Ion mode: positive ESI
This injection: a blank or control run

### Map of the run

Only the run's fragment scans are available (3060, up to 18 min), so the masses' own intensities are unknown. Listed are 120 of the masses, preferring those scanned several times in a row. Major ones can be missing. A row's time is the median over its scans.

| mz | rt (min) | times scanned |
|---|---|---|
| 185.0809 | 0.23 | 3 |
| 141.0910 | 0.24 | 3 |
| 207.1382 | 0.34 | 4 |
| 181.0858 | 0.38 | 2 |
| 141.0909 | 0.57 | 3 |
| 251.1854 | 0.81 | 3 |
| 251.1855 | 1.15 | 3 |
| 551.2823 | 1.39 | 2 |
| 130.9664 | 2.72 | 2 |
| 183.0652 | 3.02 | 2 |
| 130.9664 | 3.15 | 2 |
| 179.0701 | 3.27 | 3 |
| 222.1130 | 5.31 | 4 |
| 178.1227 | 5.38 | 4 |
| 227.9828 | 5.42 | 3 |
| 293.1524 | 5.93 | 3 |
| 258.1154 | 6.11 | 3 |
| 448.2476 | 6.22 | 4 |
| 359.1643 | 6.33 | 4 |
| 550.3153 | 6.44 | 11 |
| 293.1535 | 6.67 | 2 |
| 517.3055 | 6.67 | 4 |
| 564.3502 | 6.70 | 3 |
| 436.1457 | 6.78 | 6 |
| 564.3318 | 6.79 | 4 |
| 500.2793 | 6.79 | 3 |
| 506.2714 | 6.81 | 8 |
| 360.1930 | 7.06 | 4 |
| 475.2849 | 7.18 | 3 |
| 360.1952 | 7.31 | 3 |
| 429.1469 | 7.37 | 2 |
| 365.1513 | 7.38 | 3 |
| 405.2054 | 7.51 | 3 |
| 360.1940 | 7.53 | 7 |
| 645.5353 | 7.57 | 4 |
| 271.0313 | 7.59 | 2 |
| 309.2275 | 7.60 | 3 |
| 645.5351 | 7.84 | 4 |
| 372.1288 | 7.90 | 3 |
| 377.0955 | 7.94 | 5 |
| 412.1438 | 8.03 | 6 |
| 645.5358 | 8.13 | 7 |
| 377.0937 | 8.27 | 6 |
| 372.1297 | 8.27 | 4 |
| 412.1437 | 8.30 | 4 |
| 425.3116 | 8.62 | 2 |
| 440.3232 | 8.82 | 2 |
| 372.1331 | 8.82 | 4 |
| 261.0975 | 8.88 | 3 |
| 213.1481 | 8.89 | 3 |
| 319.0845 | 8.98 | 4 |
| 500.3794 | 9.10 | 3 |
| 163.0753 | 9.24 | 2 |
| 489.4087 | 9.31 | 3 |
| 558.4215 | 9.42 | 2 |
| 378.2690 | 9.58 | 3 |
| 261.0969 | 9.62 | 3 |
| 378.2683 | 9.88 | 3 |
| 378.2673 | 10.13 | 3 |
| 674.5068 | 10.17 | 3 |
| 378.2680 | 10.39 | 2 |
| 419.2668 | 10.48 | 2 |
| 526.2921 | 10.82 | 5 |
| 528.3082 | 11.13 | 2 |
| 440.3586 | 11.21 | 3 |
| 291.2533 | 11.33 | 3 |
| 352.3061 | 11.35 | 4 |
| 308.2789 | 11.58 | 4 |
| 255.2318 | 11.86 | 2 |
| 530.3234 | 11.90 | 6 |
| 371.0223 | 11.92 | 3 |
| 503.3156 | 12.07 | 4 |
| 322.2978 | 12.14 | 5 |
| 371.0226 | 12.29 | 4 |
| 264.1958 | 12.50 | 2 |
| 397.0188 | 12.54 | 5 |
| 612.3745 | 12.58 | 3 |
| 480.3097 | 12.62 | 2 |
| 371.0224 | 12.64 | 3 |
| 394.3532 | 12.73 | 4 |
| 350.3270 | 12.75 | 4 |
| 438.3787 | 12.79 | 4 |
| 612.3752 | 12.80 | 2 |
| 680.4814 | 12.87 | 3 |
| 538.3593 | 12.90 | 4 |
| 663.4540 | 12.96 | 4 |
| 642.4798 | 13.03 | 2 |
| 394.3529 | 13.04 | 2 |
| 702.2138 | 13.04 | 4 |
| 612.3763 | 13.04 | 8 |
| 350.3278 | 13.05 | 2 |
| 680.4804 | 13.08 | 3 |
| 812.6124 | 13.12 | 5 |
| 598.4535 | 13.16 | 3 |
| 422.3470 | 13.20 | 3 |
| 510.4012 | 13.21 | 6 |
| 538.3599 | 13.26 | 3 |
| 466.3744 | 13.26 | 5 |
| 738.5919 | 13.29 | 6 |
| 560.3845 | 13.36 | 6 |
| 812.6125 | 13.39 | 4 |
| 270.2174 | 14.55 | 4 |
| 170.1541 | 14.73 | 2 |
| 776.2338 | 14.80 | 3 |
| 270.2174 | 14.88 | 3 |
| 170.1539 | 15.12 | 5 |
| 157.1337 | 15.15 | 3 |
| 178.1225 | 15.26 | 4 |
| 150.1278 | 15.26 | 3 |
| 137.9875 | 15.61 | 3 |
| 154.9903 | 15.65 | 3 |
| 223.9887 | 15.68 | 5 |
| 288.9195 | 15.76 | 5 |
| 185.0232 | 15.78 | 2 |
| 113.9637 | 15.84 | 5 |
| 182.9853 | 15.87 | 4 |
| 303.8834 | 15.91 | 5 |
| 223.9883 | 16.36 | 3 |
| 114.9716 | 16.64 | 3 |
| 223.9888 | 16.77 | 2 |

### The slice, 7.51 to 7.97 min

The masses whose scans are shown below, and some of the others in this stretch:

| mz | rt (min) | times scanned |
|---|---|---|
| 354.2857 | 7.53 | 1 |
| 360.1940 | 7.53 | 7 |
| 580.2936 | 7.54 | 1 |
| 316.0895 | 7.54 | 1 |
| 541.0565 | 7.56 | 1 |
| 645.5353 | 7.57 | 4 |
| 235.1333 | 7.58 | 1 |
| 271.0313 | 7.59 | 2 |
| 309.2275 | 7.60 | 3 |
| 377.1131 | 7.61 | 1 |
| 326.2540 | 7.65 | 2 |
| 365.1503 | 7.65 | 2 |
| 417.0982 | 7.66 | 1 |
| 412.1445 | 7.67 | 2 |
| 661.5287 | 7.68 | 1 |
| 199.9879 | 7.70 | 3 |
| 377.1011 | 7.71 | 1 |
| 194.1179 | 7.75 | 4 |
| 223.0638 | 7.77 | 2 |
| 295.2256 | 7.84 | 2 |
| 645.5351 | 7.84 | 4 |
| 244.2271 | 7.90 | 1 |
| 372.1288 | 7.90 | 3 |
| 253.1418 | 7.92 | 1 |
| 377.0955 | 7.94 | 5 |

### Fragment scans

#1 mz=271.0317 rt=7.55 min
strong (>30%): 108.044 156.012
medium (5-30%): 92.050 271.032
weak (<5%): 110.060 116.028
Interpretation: C9H10N4O2S2, seen as [M+H]+. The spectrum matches sulfamethizole, Cc1nnc(NS(=O)(=O)c2ccc(N)cc2)s1 (MSI level 2).
Annotated peaks:
92.050 = C6H6N+ (piece *c1ccc(N)cc1)
108.044 = C6H6NO+
110.060 = C6H8NO+
116.028 = C3H6N3S+
156.012 = C6H6NO2S+ (piece *S(=O)(=O)c1ccc(N)cc1)
271.032 = precursor

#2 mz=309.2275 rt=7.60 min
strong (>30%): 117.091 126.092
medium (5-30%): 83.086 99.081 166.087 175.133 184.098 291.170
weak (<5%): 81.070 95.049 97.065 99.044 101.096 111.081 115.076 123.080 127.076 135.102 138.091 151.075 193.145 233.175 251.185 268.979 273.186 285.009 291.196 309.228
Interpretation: Likely formula C15H32O6 ([M+H]+, ion C15H33O6+). Estimated probability 0.95.
Annotated peaks:
83.086 = C6H11+
99.081 = C6H11O+
115.076 = C6H11O2+
117.091 = C6H13O2+
175.133 = C9H19O3+
193.145 = C9H21O4+
309.228 = precursor
Structure candidates for C15H32O6 [M+H]+, most likely first:
OCCCOCCCOCCCOCCCOCCCO, p=0.10
PPG (5), CC(O)COC(C)COC(C)COC(C)COC(C)CO, p=0.05
not listed, p=0.85

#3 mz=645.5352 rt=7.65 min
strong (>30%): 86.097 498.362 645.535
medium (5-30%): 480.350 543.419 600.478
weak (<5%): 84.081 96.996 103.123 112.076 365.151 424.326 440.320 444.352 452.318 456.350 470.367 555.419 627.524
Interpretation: Mass differences fit C2H7N to 600.478. Low-mass fragments fit 103.123 C5H15N2+, 86.097 C5H12N+, 84.081 C5H10N+. Commonly read as 86.097 (leucine or isoleucine immonium), though other structures fit. Tentative formulas, best first: C36H74N2O5P+ 0.26.

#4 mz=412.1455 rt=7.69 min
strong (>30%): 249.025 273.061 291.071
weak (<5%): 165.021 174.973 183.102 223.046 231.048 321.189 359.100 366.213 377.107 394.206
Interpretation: No confident match or formula.

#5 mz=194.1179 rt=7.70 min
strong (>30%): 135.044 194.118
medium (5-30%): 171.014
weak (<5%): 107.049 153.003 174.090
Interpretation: Composition C11H16NO2+; not identified further. Estimated probability 0.94.
Annotated peaks:
107.049 = C7H7O+ loss of C4H9NO
135.044 = C8H7O2+ loss of C3H9N
194.118 = precursor

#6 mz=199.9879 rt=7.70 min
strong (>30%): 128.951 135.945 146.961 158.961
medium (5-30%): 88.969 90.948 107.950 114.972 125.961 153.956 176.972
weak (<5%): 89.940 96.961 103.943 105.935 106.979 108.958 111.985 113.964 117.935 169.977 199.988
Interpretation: Reads as inorganic or metal-containing ion. Estimated probability 0.80.

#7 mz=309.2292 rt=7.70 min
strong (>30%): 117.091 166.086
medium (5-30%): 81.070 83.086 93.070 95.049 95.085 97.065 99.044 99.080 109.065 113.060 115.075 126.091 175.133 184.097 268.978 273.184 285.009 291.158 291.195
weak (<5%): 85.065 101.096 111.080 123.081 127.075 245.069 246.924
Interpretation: Likely formula C15H32O6 ([M+H]+, ion C15H33O6+). This scan alone may not settle the call. Estimated probability 0.91.
Annotated peaks:
81.070 = C6H9+
83.086 = C6H11+
85.065 = C5H9O+
93.070 = C7H9+
95.049 = C6H7O+
95.085 = C7H11+
97.065 = C6H9O+
99.044 = C5H7O2+
99.080 = C6H11O+
101.096 = C6H13O+
109.065 = C7H9O+
111.080 = C7H11O+
113.060 = C6H9O2+
115.075 = C6H11O2+
117.091 = C6H13O2+
123.081 = C8H11O+
127.075 = C7H11O2+
175.133 = C9H19O3+
Structure candidates for C15H32O6 [M+H]+, most likely first:
OCCCOCCCOCCCOCCCOCCCO, p=0.09
PPG (5), CC(O)COC(C)COC(C)COC(C)COC(C)CO, p=0.04
not listed, p=0.87

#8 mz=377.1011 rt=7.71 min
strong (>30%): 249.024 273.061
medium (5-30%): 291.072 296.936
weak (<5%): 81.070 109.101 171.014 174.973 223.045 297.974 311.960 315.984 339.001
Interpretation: Tentative formulas, best first: C15H22O9P+ 0.14.

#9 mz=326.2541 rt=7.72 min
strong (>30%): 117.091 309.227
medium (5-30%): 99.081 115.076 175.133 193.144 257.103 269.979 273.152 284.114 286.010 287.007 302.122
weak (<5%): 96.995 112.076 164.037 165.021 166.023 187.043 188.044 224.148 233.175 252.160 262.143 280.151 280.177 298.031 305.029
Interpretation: Comes out with scan 2, and together they fit one molecule, C15H32O6, as [M+H]+ there and [M+NH4]+ here. So this ion is probably C15H36NO6+.
Annotated peaks:
99.081 = C6H11O+
115.076 = C6H11O2+
117.091 = C6H13O2+
175.133 = C9H19O3+
193.144 = C9H21O4+
233.175 = C12H25O4+
309.227 = C15H33O6+ loss of NH3

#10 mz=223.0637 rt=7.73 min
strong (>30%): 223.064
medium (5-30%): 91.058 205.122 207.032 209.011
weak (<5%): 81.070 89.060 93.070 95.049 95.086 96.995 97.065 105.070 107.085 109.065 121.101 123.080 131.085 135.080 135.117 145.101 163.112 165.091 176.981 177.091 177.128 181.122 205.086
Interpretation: Low-mass fragments fit 105.070 C8H9+, 95.086 C7H11+, 93.070 C7H9+, 89.060 C4H9O2+, 81.070 C6H9+.

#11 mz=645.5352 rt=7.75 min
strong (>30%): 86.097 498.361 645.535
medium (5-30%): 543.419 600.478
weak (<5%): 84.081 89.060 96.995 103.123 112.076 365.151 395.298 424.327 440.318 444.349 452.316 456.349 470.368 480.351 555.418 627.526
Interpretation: Mass differences fit C2H7N to 600.478. Low-mass fragments fit 103.123 C5H15N2+, 86.097 C5H12N+, 84.081 C5H10N+. Commonly read as 86.097 (leucine or isoleucine immonium), though other structures fit. Tentative formulas, best first: C36H74N2O5P+ 0.12.

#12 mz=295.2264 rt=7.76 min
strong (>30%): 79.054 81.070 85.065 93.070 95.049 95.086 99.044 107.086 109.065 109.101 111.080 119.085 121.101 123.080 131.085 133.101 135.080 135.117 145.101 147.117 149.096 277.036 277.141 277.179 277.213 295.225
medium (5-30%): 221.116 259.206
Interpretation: Composition C18H31O3+; not identified further. Estimated probability 1.00.
Annotated peaks:
79.054 = C6H7+
81.070 = C6H9+
85.065 = C5H9O+
93.070 = C7H9+
95.049 = C6H7O+
95.086 = C7H11+
99.044 = C5H7O2+
107.086 = C8H11+
109.065 = C7H9O+
109.101 = C8H13+
111.080 = C7H11O+
119.085 = C9H11+
121.101 = C9H13+
123.080 = C8H11O+
131.085 = C10H11+
133.101 = C10H13+
135.080 = C9H11O+
135.117 = C10H15+
145.101 = C11H13+
147.117 = C11H15+
149.096 = C10H13O+
259.206 = C18H27O+ loss of 2 H2O
295.225 = precursor

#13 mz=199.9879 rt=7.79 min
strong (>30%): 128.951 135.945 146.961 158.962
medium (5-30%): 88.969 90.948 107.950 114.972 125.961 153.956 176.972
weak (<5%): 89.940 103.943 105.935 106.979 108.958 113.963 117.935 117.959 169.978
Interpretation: Reads as inorganic or metal-containing ion. Estimated probability 0.80.

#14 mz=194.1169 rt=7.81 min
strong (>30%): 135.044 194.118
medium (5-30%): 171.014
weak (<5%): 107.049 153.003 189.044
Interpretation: Best ion formula, uncertain: C11H16NO2+. Estimated probability 0.89.
Annotated peaks:
107.049 = C7H7O+ loss of C4H9NO
135.044 = C8H7O2+ loss of C3H9N
194.118 = precursor

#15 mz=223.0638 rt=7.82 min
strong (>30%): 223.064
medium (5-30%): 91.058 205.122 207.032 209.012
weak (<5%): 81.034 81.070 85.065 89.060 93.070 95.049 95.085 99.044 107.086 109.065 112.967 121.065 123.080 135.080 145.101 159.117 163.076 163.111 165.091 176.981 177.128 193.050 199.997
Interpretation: Low-mass fragments fit 107.086 C8H11+, 89.060 C4H9O2+, 81.070 C6H9+.

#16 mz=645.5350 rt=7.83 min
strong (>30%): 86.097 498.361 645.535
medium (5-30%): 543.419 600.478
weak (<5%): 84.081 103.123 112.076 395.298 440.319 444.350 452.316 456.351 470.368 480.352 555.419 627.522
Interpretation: Mass differences fit C2H7N to 600.478. Low-mass fragments fit 103.123 C5H15N2+, 86.097 C5H12N+, 84.081 C5H10N+. Commonly read as 86.097 (leucine or isoleucine immonium), though other structures fit. Tentative formulas, best first: C36H74N2O5P+ 0.18.

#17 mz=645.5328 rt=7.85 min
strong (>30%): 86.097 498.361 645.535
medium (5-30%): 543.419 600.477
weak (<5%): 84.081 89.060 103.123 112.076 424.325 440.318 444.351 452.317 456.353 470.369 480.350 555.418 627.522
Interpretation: Mass differences fit C2H7N to 600.477. Tentative formulas, best first: C36H74N2O5P+ 0.74. The first would be C36H73N2O5P as [M+H]+. Assuming C36H74N2O5P+: fragments: 627.522 C36H72N2O4P+, 600.477 C34H67NO5P+, 543.419 C31H60O5P+, 112.076 C6H10NO+, 103.123 C5H15N2+, 86.097 C5H12N+, 84.081 C5H10N+.

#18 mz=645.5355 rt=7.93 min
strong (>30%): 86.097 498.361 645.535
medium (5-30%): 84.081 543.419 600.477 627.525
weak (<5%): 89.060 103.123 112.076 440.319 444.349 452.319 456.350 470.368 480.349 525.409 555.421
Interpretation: Mass differences fit H2O to 627.525, C2H7N to 600.477. Low-mass fragments fit 103.123 C5H15N2+, 86.097 C5H12N+, 84.081 C5H10N+. Commonly read as 86.097 (leucine or isoleucine immonium), though other structures fit. Tentative formulas, best first: C36H74N2O5P+ 0.33.

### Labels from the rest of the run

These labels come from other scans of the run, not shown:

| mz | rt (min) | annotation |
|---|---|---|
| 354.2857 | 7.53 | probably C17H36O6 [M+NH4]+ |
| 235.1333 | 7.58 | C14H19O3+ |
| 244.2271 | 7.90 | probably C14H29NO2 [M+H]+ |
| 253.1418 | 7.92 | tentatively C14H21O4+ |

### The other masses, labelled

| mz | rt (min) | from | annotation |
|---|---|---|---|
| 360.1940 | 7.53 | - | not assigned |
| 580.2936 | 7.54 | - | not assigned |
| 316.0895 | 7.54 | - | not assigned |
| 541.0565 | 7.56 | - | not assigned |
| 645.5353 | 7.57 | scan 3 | not assigned |
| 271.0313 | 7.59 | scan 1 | putatively sulfamethizole, C9H10N4O2S2 [M+H]+, often an added standard |
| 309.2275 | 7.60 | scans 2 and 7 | probably C15H32O6 [M+H]+ |
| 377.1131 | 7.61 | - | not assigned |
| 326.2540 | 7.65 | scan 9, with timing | probably [M+NH4]+ of the molecule that gives 309.2275 (C15H32O6) |
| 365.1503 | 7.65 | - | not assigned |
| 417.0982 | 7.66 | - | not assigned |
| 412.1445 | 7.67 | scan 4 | not assigned |
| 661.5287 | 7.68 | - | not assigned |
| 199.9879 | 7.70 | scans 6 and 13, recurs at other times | probably an inorganic or metal-containing ion (perhaps background, or a peak's tail) |
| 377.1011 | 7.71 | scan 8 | not assigned |
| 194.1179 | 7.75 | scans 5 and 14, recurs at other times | C11H16NO2+ (perhaps background, or a peak's tail) |
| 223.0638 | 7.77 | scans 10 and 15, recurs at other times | not assigned (perhaps background, or a peak's tail) |
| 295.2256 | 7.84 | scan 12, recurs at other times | C18H31O3+ (perhaps background, or a peak's tail) |
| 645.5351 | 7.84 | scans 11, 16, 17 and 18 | not assigned |
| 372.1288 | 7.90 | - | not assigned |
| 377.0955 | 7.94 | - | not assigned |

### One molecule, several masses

- At 7.60 min, 2 masses probably come from one molecule, C15H32O6: 309.2275 [M+H]+ and 326.2540 [M+NH4]+.